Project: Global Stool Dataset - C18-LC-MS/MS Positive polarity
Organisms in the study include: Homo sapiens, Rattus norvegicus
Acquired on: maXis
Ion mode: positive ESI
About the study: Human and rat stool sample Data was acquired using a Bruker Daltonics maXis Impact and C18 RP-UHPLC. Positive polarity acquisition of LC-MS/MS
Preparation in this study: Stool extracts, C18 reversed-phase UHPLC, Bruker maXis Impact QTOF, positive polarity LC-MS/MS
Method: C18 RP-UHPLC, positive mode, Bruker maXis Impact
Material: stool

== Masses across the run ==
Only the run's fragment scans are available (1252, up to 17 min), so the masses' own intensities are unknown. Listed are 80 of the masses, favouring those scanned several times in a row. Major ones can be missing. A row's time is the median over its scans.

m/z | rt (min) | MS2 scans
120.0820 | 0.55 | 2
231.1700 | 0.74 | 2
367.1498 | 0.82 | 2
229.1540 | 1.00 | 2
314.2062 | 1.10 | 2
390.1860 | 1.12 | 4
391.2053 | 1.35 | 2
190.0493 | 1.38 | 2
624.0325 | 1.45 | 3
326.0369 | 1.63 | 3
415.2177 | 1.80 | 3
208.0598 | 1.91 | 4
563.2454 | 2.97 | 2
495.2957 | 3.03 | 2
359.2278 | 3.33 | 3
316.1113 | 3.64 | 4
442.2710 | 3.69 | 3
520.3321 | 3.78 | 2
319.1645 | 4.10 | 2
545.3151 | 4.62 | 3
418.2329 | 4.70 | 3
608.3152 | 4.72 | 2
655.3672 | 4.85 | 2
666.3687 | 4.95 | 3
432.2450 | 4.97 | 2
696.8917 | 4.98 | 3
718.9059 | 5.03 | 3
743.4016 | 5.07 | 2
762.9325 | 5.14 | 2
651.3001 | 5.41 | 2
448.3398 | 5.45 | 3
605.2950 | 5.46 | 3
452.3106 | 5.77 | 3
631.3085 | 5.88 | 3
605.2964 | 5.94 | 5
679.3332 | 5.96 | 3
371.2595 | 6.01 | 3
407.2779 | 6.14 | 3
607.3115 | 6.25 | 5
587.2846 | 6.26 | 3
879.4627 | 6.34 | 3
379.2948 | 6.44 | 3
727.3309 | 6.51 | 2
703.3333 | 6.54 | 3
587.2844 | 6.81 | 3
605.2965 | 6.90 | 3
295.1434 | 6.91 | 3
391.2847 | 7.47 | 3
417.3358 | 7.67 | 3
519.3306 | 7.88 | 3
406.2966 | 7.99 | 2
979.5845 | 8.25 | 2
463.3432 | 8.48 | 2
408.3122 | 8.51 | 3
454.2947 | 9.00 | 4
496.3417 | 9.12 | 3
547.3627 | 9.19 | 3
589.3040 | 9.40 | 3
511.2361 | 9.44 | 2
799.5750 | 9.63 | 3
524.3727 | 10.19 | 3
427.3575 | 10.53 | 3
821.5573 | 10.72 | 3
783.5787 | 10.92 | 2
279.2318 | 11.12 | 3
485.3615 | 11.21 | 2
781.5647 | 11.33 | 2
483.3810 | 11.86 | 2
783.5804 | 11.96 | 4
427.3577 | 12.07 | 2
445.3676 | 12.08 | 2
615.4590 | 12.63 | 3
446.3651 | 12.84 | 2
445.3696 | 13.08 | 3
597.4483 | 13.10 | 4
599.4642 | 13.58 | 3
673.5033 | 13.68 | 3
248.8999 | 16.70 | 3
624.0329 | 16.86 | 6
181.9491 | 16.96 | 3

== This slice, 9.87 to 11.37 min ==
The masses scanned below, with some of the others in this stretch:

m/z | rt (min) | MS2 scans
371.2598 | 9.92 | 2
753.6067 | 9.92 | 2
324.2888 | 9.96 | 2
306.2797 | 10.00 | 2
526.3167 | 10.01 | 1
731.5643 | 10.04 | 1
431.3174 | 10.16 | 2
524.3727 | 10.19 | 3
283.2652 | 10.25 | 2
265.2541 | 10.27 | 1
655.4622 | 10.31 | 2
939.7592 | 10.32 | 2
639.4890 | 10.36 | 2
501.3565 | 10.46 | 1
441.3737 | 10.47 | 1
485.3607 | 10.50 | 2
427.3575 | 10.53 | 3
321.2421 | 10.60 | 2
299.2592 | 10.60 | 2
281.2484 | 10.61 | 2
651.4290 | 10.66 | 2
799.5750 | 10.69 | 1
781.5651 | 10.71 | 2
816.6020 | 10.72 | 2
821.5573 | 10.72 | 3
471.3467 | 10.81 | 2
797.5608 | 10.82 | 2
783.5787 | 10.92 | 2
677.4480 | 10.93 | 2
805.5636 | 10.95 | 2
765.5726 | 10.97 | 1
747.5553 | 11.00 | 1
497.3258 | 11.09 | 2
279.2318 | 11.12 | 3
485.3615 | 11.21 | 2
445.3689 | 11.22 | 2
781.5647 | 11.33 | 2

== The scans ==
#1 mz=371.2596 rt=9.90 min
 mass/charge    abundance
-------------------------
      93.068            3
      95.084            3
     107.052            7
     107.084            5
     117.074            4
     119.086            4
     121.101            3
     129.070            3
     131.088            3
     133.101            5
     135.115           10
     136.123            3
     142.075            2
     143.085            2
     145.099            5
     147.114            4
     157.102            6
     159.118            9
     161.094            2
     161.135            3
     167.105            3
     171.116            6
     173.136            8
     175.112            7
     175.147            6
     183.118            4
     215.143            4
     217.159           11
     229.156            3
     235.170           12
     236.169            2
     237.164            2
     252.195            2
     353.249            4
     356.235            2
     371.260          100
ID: [M+H]+ of C24H34O3; best candidate, uncertain: CC(CCC(=O)O)C1CCC2C3=CC=C4CC(=O)CCC4(C)C3CCC21C. (p = 0.55). Class: Steroids and steroid derivatives.
Annotated peaks:
  m/z 93.068 C7H9+
  m/z 95.084 C7H11+
  m/z 107.084 C8H11+
  m/z 119.086 C9H11+
  m/z 121.101 C9H13+
  m/z 129.070 C10H9+
  m/z 133.101 C10H13+
  m/z 135.115 C10H15+
  m/z 143.085 C11H11+
  m/z 157.102 C12H13+
  m/z 159.118 C12H15+
  m/z 161.094 C11H13O+
  m/z 167.105 C10H15O2+
  m/z 171.116 C13H15+
  m/z 175.112 C12H15O+
  m/z 175.147 C13H19+
  m/z 183.118 C14H15+
  m/z 215.143 C15H19O+
  m/z 217.159 C15H21O+
  m/z 229.156 C16H21O+
  m/z 235.170 C15H23O2+
  m/z 237.164 C18H21+
  m/z 353.249 C24H33O2+
  m/z 371.260 C24H35O3+ precursor
Chance of each structure for C24H34O3 [M+H]+:
  CC(CCC(=O)O)C1CCC2C3=CC=C4CC(=O)CCC4(C)C3CCC21C 55%
  not listed 45%

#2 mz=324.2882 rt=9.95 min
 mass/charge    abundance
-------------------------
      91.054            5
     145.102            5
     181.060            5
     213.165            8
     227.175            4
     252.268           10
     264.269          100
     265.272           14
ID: Best ion formula, uncertain: C20H38NO2+. (p = 0.54).
Annotated peaks:
  m/z 91.054 C7H7+
  m/z 145.102 C11H13+
  m/z 252.268 C17H34N+
  m/z 264.269 C18H34N+

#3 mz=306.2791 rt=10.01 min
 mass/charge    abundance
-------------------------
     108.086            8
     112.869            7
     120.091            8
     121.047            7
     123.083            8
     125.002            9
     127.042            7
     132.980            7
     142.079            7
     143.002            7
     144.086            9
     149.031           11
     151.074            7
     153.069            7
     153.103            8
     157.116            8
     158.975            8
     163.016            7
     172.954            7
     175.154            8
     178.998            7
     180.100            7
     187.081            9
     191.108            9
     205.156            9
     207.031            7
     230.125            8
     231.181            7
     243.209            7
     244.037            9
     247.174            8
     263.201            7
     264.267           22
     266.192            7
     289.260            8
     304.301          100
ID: Best ion formula, uncertain: C20H36NO+. This scan alone may not settle the call. Some main peaks are unassigned, so the spectrum may be mixed.

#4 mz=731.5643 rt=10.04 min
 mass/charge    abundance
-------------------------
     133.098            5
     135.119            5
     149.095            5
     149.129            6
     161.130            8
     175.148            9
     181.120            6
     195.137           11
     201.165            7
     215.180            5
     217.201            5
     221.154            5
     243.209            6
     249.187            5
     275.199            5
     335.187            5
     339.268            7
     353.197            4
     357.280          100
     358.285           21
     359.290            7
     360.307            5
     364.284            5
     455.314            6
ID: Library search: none. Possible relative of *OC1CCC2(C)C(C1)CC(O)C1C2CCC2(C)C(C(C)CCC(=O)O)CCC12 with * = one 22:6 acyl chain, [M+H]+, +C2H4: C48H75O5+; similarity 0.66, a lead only. Formula: undetermined.

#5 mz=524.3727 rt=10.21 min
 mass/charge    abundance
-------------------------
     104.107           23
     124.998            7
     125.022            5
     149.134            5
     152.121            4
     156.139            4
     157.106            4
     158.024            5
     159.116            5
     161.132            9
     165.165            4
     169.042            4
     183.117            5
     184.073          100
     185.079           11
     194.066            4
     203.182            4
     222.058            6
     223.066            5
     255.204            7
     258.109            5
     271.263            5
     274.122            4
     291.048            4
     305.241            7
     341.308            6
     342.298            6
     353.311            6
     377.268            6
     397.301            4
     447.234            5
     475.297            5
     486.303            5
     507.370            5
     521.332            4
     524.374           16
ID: lysophosphatidylcholine; LPC 18:0; C26H54NO7P; [M+H]+.
Annotated peaks:
  m/z 104.107 C5H14NO+
  m/z 125.022 C6H5O3+
  m/z 149.134 C11H17+
  m/z 156.139 C9H18NO+
  m/z 159.116 C12H15+
  m/z 161.132 C12H17+
  m/z 165.165 C12H21+
  m/z 183.117 C14H15+
  m/z 271.263 C17H35O2+
  m/z 342.298 C20H40NO3+
  m/z 377.268 C23H37O4+
  m/z 524.374 C26H55NO7P+ precursor

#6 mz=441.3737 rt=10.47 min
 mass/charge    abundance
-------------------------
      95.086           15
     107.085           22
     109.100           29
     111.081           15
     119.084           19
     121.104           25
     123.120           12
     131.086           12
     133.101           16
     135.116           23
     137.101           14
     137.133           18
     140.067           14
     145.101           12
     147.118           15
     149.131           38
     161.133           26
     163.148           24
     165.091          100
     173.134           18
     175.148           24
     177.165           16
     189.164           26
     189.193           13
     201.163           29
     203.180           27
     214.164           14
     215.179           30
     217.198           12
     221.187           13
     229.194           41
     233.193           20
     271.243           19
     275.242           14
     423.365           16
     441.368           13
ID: Likely Soyaspongenol C, CC1(C)C=CC2(C)CCC3(C)C(=CCC4C5(C)CCC(O)C(C)(CO)C5CCC43C)C2C1 (C30H48O2, [M+H]+). (p = 0.74). Class: Prenol lipids.
Annotated peaks:
  m/z 95.086 C7H11+
  m/z 107.085 C8H11+
  m/z 109.100 C8H13+
  m/z 111.081 C7H11O+
  m/z 119.084 C9H11+
  m/z 131.086 C10H11+
  m/z 133.101 C10H13+
  m/z 135.116 C10H15+
  m/z 137.133 C10H17+
  m/z 145.101 C11H13+
  m/z 147.118 C11H15+
  m/z 149.131 C11H17+
  m/z 161.133 C12H17+
  m/z 163.148 C12H19+
  m/z 165.091 C10H13O2+
  m/z 173.134 C13H17+
  m/z 175.148 C13H19+
  m/z 177.165 C13H21+
  m/z 189.164 C14H21+
  m/z 201.163 C15H21+
  m/z 203.180 C15H23+
  m/z 215.179 C16H23+
  m/z 229.194 C17H25+
  m/z 271.243 C20H31+
  m/z 423.365 C30H47O+
  m/z 441.368 C30H49O2+ precursor
Chance of each structure for C30H48O2 [M+H]+:
  Soyaspongenol C, CC1(C)C=CC2(C)CCC3(C)C(=CCC4C5(C)CCC(O)C(C)(CO)C5CCC43C)C2C1 74%
  allobetulone, CC1(C)CCC23CCC4(C)C(CCC5C6(C)CCC(=O)C(C)(C)C6CCC54C)C2C1OC3 5%
  betulone, C=C(C)C1CCC2(CO)CCC3(C)C(CCC4C5(C)CCC(=O)C(C)(C)C5CCC43C)C12 4%
  not listed 17%

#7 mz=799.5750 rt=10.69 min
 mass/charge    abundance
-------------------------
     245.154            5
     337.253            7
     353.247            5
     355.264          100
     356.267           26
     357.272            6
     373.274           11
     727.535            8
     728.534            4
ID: [M+H]+ of C48H78O9; a weak lead is CC(CCC(=O)OC1CCC2(C)C(C1)CC(O)C1C2CC(O)C2(C)C(C(C)CCC(=O)O)CCC12)C1CCC2C3C(O)CC4CC(O)CCC4(C)C3CC(O)C12C or something close to it. (p = 0.51).
Annotated peaks:
  m/z 245.154 C16H21O2+
  m/z 337.253 C24H33O+
  m/z 353.247 C24H33O2+
  m/z 355.264 C24H35O2+
  m/z 373.274 C24H37O3+
  m/z 727.535 C48H71O5+
Chance of each structure for C48H78O9 [M+H]+:
  CC(CCC(=O)OC1CCC2(C)C(C1)CC(O)C1C2CC(O)C2(C)C(C(C)CCC(=O)O)CCC12)C1CCC2C3C(O)CC4CC(O)CCC4(C)C3CC(O)C12C 22%
  CC(CCC(=O)OC(=O)CCC(C)C1CCC2C3C(O)CC4CC(O)CCC4(C)C3CC(O)C12C)C1CCC2C3C(O)CC4CC(O)CCC4(C)C3CC(O)C12C 22%
  not listed 56%

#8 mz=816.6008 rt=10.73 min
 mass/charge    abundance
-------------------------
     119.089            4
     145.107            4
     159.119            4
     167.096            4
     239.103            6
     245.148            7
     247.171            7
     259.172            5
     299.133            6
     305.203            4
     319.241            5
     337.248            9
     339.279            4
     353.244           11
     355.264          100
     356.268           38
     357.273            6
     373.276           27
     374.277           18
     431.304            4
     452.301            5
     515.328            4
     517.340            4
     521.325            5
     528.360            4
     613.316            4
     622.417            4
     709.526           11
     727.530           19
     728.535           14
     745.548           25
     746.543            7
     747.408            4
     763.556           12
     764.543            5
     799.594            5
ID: Appears at about the same time as scan 7, and together they fit one molecule, C48H78O9, as [M+H]+ there and [M+NH4]+ here. That would make the ion C48H82NO9+.
Annotated peaks:
  m/z 247.171 C16H23O2+
  m/z 299.133 C11H23O9+
  m/z 319.241 C24H31+
  m/z 337.248 C24H33O+
  m/z 353.244 C24H33O2+
  m/z 355.264 C24H35O2+
  m/z 452.301 C25H42NO6+
  m/z 517.340 C27H49O9+
  m/z 709.526 C41H73O9+
  m/z 727.530 C48H71O5+
  m/z 763.556 C48H75O7+
  m/z 764.543 C47H74NO7+

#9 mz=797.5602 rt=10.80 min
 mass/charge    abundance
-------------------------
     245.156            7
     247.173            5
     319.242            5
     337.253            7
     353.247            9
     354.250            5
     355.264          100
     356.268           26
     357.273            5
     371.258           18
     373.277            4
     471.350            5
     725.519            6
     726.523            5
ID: Best ion formula, uncertain: C48H77O9+. (p = 0.51).
Annotated peaks:
  m/z 319.242 C24H31+
  m/z 337.253 C24H33O+
  m/z 353.247 C24H33O2+
  m/z 355.264 C24H35O2+
  m/z 371.258 C24H35O3+
  m/z 373.277 C24H37O3+
  m/z 471.350 C30H47O4+
  m/z 725.519 C48H69O5+

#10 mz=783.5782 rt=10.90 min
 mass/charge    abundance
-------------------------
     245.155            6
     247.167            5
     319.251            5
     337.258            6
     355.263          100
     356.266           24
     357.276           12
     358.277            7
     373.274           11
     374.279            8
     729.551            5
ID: [M+H]+ of C48H78O8; a weak lead is CC(CCC(=O)O)C1CCC2C3C(O)CC4CC(OC(=O)CCC(C)C5CCC6C7C(O)CC8CC(O)CCC8(C)C7CC(O)C56C)CCC4(C)C3CCC12C or something close to it. (p = 0.51).
Annotated peaks:
  m/z 245.155 C16H21O2+
  m/z 247.167 C16H23O2+
  m/z 319.251 C17H35O5+
  m/z 337.258 C17H37O6+
  m/z 355.263 C24H35O2+
  m/z 357.276 C24H37O2+
  m/z 373.274 C24H37O3+
  m/z 729.551 C48H73O5+
Chance of each structure for C48H78O8 [M+H]+:
  CC(CCC(=O)O)C1CCC2C3C(O)CC4CC(OC(=O)CCC(C)C5CCC6C7C(O)CC8CC(O)CCC8(C)C7CC(O)C56C)CCC4(C)C3CCC12C 24%
  CC(CCC(=O)OC1CCC2(C)C(C1)CC(O)C1C2CC(O)C2(C)C(C(C)CCC(=O)O)CCC12)C1CCC2C3CCC4CC(O)CCC4(C)C3CC(O)C12C 12%
  CC(CCC(=O)OC1CCC2(C)C(C1)CC(O)C1C2CC(O)C2(C)C(C(C)CCC(=O)O)CCC12)C1CCC2C3C(O)CC4CC(O)CCC4(C)C3CCC12C 7%
  not listed 57%

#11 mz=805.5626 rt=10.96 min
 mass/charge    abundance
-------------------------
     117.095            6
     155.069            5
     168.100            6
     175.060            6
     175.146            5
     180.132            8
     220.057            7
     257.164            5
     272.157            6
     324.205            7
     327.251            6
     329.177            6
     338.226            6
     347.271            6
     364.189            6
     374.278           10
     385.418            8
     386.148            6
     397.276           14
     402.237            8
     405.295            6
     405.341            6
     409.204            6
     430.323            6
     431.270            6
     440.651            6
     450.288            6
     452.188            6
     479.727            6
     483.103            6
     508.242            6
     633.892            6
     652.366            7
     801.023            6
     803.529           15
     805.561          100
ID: Comes out with scan 10, and the two masses fit one molecule, C48H78O8, as [M+H]+ there and [M+Na]+ here. So this ion is probably C48H78NaO8+.
Annotated peaks:
  m/z 175.060 C7H11O5+
  m/z 329.177 C20H25O4+
  m/z 409.204 C25H29O5+
  m/z 805.561 C48H78NaO8+ precursor

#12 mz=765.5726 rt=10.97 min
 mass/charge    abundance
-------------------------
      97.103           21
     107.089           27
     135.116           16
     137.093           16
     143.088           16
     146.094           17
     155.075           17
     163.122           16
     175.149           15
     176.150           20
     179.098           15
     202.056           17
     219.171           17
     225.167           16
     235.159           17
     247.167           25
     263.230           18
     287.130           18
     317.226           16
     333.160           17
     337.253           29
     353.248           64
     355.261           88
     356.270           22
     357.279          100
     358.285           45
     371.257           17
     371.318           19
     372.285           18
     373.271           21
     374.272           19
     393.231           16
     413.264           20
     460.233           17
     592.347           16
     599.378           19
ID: Best ion formula, uncertain: C48H77O7+. Another ion of the same compound would help confirm this. (p = 0.66).
Annotated peaks:
  m/z 135.116 C10H15+
  m/z 175.149 C13H19+
  m/z 247.167 C16H23O2+
  m/z 287.130 C17H19O4+
  m/z 317.226 C24H29+
  m/z 333.160 C26H21+
  m/z 337.253 C24H33O+
  m/z 353.248 C24H33O2+
  m/z 355.261 C24H35O2+
  m/z 357.279 C24H37O2+
  m/z 371.257 C24H35O3+
  m/z 371.318 C22H43O4+
  m/z 373.271 C24H37O3+
  m/z 393.231 C22H33O6+
  m/z 413.264 C26H37O4+

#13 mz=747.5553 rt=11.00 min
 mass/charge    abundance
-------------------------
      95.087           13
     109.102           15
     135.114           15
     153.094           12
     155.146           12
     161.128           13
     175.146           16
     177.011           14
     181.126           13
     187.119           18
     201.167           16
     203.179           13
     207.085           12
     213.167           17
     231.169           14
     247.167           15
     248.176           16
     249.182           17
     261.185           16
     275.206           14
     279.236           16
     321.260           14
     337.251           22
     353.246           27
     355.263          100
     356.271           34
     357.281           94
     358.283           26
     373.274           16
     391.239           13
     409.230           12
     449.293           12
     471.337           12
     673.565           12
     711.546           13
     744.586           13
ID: Best ion formula, uncertain: C48H75O6+. This scan alone may not settle the call. (p = 0.81).
Annotated peaks:
  m/z 95.087 C7H11+
  m/z 109.102 C8H13+
  m/z 175.146 C13H19+
  m/z 203.179 C15H23+
  m/z 207.085 C8H15O6+
  m/z 247.167 C16H23O2+
  m/z 249.182 C16H25O2+
  m/z 261.185 C17H25O2+
  m/z 337.251 C24H33O+
  m/z 353.246 C24H33O2+
  m/z 355.263 C24H35O2+
  m/z 357.281 C24H37O2+
  m/z 373.274 C24H37O3+
  m/z 391.239 C30H31+
  m/z 449.293 C26H41O6+

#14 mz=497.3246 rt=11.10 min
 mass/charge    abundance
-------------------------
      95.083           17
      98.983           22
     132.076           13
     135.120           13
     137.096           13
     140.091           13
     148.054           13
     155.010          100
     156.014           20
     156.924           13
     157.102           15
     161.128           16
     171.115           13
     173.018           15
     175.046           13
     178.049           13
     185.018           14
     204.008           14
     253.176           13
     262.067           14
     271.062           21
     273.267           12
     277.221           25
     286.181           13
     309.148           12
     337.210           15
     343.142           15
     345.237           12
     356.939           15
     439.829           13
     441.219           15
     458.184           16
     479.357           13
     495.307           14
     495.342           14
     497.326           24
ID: Best ion formula, uncertain: C31H45O5+. This scan alone may not settle the call. Some main peaks are unassigned, so the spectrum may be mixed.

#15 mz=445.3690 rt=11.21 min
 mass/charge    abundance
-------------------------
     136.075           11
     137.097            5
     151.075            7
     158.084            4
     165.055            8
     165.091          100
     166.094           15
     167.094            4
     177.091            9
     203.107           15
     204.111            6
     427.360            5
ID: Ion formula C29H49O3+; adduct and structure open. (p = 0.99). Class: Prenol lipids.
Annotated peaks:
  m/z 137.097 C9H13O+
  m/z 151.075 C9H11O2+
  m/z 165.055 C9H9O3+
  m/z 165.091 C10H13O2+
  m/z 177.091 C11H13O2+
  m/z 203.107 C13H15O2+
  m/z 427.360 C29H47O2+
Chance of each structure for C29H48O3 [M+H]+:
  Cc1c(C)c2c(c(C)c1O)CC(=O)C(C)(CCCC(C)CCCC(C)CCCC(C)C)O2 21%
  Cc1c(C)c2c(c(C)c1O)CCC(C=O)(CCCC(C)CCCC(C)CCCC(C)C)O2 (in silico) 3%
  not listed 76%

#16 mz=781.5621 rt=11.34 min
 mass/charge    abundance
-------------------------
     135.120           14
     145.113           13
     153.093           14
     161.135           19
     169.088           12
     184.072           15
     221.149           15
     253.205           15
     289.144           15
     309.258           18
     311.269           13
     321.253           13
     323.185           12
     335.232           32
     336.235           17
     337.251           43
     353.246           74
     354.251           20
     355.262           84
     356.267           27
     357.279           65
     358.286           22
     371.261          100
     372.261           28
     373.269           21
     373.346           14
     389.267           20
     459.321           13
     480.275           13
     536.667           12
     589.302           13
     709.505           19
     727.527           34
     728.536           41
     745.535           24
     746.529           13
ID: Best ion formula, uncertain: C48H77O8+. This scan alone may not settle the call. (p = 0.76).
Annotated peaks:
  m/z 289.144 C17H21O4+
  m/z 309.258 C23H33+
  m/z 323.185 C18H27O5+
  m/z 335.232 C24H31O+
  m/z 337.251 C24H33O+
  m/z 353.246 C24H33O2+
  m/z 355.262 C24H35O2+
  m/z 357.279 C24H37O2+
  m/z 371.261 C24H35O3+
  m/z 373.269 C24H37O3+
  m/z 373.346 C26H45O+
  m/z 389.267 C24H37O4+
  m/z 459.321 C32H43O2+
  m/z 709.505 C44H69O7+
  m/z 727.527 C48H71O5+
  m/z 745.535 C48H73O6+

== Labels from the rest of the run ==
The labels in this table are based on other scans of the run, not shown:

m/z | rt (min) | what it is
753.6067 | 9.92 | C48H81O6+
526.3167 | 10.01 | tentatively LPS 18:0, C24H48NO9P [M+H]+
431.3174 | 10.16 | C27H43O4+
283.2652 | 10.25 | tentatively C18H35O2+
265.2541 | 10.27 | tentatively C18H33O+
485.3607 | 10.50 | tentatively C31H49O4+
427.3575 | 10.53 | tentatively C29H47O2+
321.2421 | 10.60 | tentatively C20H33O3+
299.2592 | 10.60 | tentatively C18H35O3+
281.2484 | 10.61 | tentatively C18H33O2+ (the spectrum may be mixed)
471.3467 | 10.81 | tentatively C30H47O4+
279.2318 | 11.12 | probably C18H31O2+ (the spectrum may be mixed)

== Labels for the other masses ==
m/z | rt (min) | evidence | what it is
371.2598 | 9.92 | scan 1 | tentatively CC(CCC(=O)O)C1CCC2C3=CC=C4CC(=O)CCC4(C)C3CCC21C, C24H34O3 [M+H]+
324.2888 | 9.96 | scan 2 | tentatively C20H38NO2+
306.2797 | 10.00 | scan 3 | tentatively C20H36NO+ (the spectrum may be mixed)
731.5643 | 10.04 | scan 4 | not assigned
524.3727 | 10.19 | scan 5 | LPC 18:0, C26H54NO7P [M+H]+
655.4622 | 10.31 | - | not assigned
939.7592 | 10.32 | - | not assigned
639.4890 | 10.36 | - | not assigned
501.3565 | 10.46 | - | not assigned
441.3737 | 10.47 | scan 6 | likely Soyaspongenol C, C30H48O2 [M+H]+
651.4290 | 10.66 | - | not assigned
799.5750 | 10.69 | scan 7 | tentatively CC(CCC(=O)OC1CCC2(C)C(C1)CC(O)C1C2CC(O)C2(C)C(C(C)CCC(=O)O)CCC12)C1CCC2C3C(O)CC4CC(O)CCC4(C)C3CC(O)C12C or an isomer, C48H78O9 [M+H]+
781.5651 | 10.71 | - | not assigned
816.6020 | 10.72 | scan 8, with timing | probably [M+NH4]+ of the molecule that gives 799.5750 (C48H78O9)
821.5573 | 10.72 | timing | probably [M+Na]+ of the molecule that gives 799.5750 (C48H78O9)
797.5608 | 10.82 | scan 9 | tentatively C48H77O9+
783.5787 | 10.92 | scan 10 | tentatively CC(CCC(=O)O)C1CCC2C3C(O)CC4CC(OC(=O)CCC(C)C5CCC6C7C(O)CC8CC(O)CCC8(C)C7CC(O)C56C)CCC4(C)C3CCC12C or an isomer, C48H78O8 [M+H]+
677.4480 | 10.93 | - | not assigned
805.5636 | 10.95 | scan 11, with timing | probably [M+Na]+ of the molecule that gives 783.5787 (C48H78O8)
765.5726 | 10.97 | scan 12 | tentatively C48H77O7+
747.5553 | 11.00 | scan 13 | tentatively C48H75O6+
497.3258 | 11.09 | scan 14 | tentatively C31H45O5+ (the spectrum may be mixed)
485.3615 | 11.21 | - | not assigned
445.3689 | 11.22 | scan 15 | C29H49O3+
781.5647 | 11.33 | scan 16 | tentatively C48H77O8+

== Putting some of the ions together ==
- At 10.69 min, 3 masses probably come from one molecule, tentatively CC(CCC(=O)OC1CCC2(C)C(C1)CC(O)C1C2CC(O)C2(C)C(C(C)CCC(=O)O)CCC12)C1CCC2C3C(O)CC4CC(O)CCC4(C)C3CC(O)C12C or an isomer (C48H78O9): 799.5750 [M+H]+, 821.5573 [M+Na]+ and 816.6020 [M+NH4]+.
- At 10.92 min, 2 masses probably come from one molecule, tentatively CC(CCC(=O)O)C1CCC2C3C(O)CC4CC(OC(=O)CCC(C)C5CCC6C7C(O)CC8CC(O)CCC8(C)C7CC(O)C56C)CCC4(C)C3CCC12C or an isomer (C48H78O8): 783.5787 [M+H]+ and 805.5636 [M+Na]+.